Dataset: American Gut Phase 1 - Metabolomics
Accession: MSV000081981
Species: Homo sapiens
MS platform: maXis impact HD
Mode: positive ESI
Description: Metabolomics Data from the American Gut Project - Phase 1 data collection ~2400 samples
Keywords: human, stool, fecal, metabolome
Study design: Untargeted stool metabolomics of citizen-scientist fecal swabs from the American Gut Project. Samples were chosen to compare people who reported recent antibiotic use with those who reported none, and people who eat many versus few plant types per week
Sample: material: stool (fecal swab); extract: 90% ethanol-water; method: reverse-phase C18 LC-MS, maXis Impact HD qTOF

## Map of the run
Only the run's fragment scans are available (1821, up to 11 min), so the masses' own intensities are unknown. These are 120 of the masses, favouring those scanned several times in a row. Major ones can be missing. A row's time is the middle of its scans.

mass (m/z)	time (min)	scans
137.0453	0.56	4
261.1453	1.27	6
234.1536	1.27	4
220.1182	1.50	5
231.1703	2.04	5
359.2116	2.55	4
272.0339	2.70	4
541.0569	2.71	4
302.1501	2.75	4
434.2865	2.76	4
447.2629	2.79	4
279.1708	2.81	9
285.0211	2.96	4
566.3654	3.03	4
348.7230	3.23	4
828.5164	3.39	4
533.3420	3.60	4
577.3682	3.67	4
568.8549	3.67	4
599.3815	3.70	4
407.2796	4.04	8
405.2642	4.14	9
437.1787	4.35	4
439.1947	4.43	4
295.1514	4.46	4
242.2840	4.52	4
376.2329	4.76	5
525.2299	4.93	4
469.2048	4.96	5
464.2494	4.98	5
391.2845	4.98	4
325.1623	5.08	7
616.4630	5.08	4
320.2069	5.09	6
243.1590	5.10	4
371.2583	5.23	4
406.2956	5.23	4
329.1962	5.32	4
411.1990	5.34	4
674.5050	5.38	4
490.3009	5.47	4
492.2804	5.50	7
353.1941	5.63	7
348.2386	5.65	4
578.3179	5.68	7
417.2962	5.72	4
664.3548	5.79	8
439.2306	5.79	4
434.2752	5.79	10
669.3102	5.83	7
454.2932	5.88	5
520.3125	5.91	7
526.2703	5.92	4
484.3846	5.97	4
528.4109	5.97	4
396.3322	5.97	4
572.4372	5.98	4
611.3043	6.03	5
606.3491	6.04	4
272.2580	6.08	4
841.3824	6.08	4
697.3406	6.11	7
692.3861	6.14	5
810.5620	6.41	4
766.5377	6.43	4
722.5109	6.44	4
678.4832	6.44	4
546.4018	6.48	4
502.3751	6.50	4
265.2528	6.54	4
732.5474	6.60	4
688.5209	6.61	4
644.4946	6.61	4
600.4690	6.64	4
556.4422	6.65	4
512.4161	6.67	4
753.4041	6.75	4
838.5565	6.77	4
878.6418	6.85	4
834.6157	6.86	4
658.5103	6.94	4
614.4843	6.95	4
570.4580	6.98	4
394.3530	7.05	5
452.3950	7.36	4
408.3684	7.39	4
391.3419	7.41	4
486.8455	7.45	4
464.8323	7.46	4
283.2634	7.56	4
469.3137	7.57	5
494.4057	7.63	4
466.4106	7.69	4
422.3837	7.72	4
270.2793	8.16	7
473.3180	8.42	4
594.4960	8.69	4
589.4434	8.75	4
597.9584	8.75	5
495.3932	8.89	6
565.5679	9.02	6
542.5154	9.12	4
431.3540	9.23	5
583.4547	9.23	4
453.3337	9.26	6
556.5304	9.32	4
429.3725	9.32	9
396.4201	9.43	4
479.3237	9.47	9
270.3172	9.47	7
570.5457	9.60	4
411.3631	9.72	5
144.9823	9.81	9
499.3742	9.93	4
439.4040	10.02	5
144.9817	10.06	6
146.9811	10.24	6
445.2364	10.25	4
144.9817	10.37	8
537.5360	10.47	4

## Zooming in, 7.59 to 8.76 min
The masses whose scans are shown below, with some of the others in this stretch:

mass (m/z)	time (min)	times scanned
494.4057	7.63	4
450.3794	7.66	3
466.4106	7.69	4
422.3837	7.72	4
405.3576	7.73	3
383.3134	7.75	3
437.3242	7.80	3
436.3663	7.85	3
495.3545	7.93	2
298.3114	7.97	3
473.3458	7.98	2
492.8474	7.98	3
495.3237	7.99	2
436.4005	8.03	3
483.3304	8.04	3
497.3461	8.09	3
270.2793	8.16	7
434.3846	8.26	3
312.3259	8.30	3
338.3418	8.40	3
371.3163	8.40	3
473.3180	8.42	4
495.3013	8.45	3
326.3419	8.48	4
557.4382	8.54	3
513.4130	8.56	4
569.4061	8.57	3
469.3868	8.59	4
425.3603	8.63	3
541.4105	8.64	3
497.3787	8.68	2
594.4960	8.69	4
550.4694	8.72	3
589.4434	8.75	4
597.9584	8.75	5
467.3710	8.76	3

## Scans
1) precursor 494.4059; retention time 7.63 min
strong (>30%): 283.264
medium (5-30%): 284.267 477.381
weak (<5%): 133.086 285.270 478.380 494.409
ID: Composition C26H56NO7+; not identified further. Some main peaks are unassigned, so the spectrum may be mixed.

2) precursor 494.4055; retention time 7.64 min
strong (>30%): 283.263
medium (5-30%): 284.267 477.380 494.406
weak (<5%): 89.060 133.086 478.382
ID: Composition C26H56NO7+; not identified further. Some main peaks are unassigned, so the spectrum may be mixed.

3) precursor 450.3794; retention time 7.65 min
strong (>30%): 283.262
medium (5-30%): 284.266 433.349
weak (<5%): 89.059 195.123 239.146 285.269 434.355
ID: Composition C24H52NO6+; not identified further. Some main peaks are unassigned, so the spectrum may be mixed.

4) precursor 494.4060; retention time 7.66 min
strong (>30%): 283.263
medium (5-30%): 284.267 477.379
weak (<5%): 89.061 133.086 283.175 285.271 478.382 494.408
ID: Composition C26H56NO7+; not identified further. Some main peaks are unassigned, so the spectrum may be mixed.

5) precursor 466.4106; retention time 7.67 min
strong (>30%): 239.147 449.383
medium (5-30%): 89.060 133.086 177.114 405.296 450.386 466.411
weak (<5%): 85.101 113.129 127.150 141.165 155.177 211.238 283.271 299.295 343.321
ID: Best ion formula, uncertain: C25H56NO6+. This ion alone may not settle the call. Confidence 0.78.
Peak assignments:
  449.383 C25H53O6+ loss of NH3
  466.411 C25H56NO6+ precursor

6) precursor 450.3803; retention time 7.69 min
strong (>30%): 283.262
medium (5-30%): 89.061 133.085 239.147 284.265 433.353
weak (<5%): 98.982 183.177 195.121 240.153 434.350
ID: Composition C24H52NO6+; not identified further. Some main peaks are unassigned, so the spectrum may be mixed.

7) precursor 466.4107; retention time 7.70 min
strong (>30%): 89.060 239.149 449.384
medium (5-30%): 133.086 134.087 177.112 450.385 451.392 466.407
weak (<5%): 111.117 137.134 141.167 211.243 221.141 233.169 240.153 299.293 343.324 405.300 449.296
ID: [M+NH4]+ of C25H52O6; a weak lead is CCCCCCCCCCCCCCCOCCOCCOCCOCCOCCO or something close to it. Confidence 0.56. Likely class: Organooxygen compounds.
Peak assignments:
  239.149 C10H23O6+
  449.384 C25H53O6+ loss of NH3
  466.407 C25H56NO6+ precursor

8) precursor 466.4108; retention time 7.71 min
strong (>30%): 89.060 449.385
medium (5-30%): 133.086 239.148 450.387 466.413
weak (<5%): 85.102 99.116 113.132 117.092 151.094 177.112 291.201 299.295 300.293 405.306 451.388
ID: [M+NH4]+ of C25H52O6; a weak lead is CCCCCCCCCCCCCCCOCCOCCOCCOCCOCCO or something close to it. Confidence 0.55. Likely class: Organooxygen compounds.
Peak assignments:
  113.132 C8H17+
  239.148 C10H23O6+
  449.385 C25H53O6+ loss of NH3
  466.413 C25H56NO6+ precursor

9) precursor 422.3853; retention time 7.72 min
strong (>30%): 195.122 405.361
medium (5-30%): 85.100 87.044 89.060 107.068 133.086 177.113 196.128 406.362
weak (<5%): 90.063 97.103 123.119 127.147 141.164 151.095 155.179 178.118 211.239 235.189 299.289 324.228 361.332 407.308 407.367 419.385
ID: Best ion formula, uncertain: C23H52NO5+. A better scan would help confirm this.

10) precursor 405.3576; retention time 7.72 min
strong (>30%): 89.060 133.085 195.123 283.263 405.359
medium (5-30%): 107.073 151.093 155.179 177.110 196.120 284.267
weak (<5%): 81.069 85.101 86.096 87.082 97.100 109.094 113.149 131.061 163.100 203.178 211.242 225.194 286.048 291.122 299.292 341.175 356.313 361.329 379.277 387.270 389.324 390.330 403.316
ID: Best ion formula, uncertain: C23H49O5+. A better scan would help confirm this.

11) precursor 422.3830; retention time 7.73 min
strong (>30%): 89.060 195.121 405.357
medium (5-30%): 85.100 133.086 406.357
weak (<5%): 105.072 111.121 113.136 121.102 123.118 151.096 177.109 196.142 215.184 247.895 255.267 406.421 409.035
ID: Ion C23H52NO5+, likely [M+NH4]+ of C23H48O5; structure open. Confidence 0.88.
Chance of each structure for C23H48O5 [M+NH4]+:
  2-[2-[2-(2-pentadecoxyethoxy)ethoxy]ethoxy]ethanol, CCCCCCCCCCCCCCCOCCOCCOCCOCCO, p=44%
  something else, p=56%
Peak assignments:
  85.100 C6H13+
  195.121 C8H19O5+
  405.357 C23H49O5+ loss of NH3

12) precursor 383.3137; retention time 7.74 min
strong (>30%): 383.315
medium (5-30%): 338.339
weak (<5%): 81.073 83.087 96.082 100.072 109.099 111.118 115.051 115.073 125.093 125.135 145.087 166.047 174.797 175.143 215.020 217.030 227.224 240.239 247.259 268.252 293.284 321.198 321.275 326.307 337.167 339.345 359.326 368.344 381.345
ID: Best ion formula, uncertain: C21H44NaO4+. This ion alone may not settle the call.

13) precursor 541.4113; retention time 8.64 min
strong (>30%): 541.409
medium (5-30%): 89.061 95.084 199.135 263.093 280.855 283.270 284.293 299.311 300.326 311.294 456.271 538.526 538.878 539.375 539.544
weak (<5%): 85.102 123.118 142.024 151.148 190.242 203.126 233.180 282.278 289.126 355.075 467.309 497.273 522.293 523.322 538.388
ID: Small ions: 151.148 C11H19+, 123.118 C9H15+. No confident formula. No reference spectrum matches.

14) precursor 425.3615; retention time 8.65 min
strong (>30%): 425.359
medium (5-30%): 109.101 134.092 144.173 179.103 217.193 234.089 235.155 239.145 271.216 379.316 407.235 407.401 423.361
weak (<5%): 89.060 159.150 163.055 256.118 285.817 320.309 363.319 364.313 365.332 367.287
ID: Best ion formula, uncertain: C26H49O4+. A better scan would help confirm this.

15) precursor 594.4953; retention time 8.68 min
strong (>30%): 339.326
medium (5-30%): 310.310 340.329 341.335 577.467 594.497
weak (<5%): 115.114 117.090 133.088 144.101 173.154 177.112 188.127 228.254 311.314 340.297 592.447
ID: Ion C32H68NO8+, likely [M+NH4]+ of C32H64O8; structure open. Some main peaks are unassigned, so the spectrum may be mixed.

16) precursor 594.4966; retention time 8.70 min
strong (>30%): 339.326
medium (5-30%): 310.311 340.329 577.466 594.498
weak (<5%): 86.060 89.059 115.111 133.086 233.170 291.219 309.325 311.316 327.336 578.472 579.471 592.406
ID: Ion C32H68NO8+, likely [M+NH4]+ of C32H64O8; structure open. Some main peaks are unassigned, so the spectrum may be mixed.

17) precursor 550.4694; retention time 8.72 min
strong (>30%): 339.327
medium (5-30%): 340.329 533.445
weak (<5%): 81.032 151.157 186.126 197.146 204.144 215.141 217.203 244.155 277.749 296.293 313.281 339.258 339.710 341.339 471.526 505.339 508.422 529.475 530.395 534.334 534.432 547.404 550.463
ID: Ion C30H64NO7+, likely [M+NH4]+ of C30H60O7; structure open. Some main peaks are unassigned, so the spectrum may be mixed.

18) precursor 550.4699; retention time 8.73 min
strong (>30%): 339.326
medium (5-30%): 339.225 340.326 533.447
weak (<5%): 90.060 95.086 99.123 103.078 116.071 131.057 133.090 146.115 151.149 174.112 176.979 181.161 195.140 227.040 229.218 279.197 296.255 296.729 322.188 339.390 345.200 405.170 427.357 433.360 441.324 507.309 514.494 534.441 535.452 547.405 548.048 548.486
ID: Ion C30H64NO7+, likely [M+NH4]+ of C30H60O7; structure open. Some main peaks are unassigned, so the spectrum may be mixed.

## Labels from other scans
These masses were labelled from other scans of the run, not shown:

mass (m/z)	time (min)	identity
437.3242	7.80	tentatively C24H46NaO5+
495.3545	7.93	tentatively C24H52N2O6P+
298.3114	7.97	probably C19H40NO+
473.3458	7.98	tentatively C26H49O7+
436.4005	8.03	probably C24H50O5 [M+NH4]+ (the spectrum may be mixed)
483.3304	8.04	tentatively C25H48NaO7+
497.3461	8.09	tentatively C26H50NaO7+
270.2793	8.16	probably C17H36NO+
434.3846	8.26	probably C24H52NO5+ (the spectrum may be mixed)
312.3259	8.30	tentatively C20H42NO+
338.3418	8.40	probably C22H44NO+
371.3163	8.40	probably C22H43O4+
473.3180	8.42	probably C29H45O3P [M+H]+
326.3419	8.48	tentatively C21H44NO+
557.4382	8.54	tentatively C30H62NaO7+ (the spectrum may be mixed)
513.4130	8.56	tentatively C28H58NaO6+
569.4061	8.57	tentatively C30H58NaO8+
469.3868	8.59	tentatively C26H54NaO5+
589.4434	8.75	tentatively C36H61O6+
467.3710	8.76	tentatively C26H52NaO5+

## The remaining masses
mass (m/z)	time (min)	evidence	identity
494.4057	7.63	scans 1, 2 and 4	probably C26H56NO7+ (the spectrum may be mixed)
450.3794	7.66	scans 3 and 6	probably C24H52NO6+ (the spectrum may be mixed)
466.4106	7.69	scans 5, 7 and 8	tentatively CCCCCCCCCCCCCCCOCCOCCOCCOCCOCCO or an isomer, C25H52O6 [M+NH4]+, usually a lab contaminant
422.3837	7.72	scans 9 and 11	probably C23H48O5 [M+NH4]+
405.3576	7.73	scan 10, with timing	probably [M+H]+ of the molecule that gives 422.3837 (C23H48O5)
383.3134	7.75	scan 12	tentatively C21H44NaO4+
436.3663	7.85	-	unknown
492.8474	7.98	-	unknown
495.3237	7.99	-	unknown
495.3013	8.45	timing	probably [M+Na]+ of the molecule that gives 473.3180 (C29H45O3P)
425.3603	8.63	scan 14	tentatively C26H49O4+
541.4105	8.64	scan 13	unknown
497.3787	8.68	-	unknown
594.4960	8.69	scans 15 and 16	probably C32H64O8 [M+NH4]+ (the spectrum may be mixed)
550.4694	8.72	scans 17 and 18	probably C30H60O7 [M+NH4]+ (the spectrum may be mixed)
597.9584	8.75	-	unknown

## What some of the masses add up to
- At 7.72 min, 2 masses probably come from one molecule, C23H48O5: 422.3837 [M+NH4]+ and 405.3576 [M+H]+.
- At 8.42 min, 2 masses probably come from one molecule, C29H45O3P: 473.3180 [M+H]+ and 495.3013 [M+Na]+.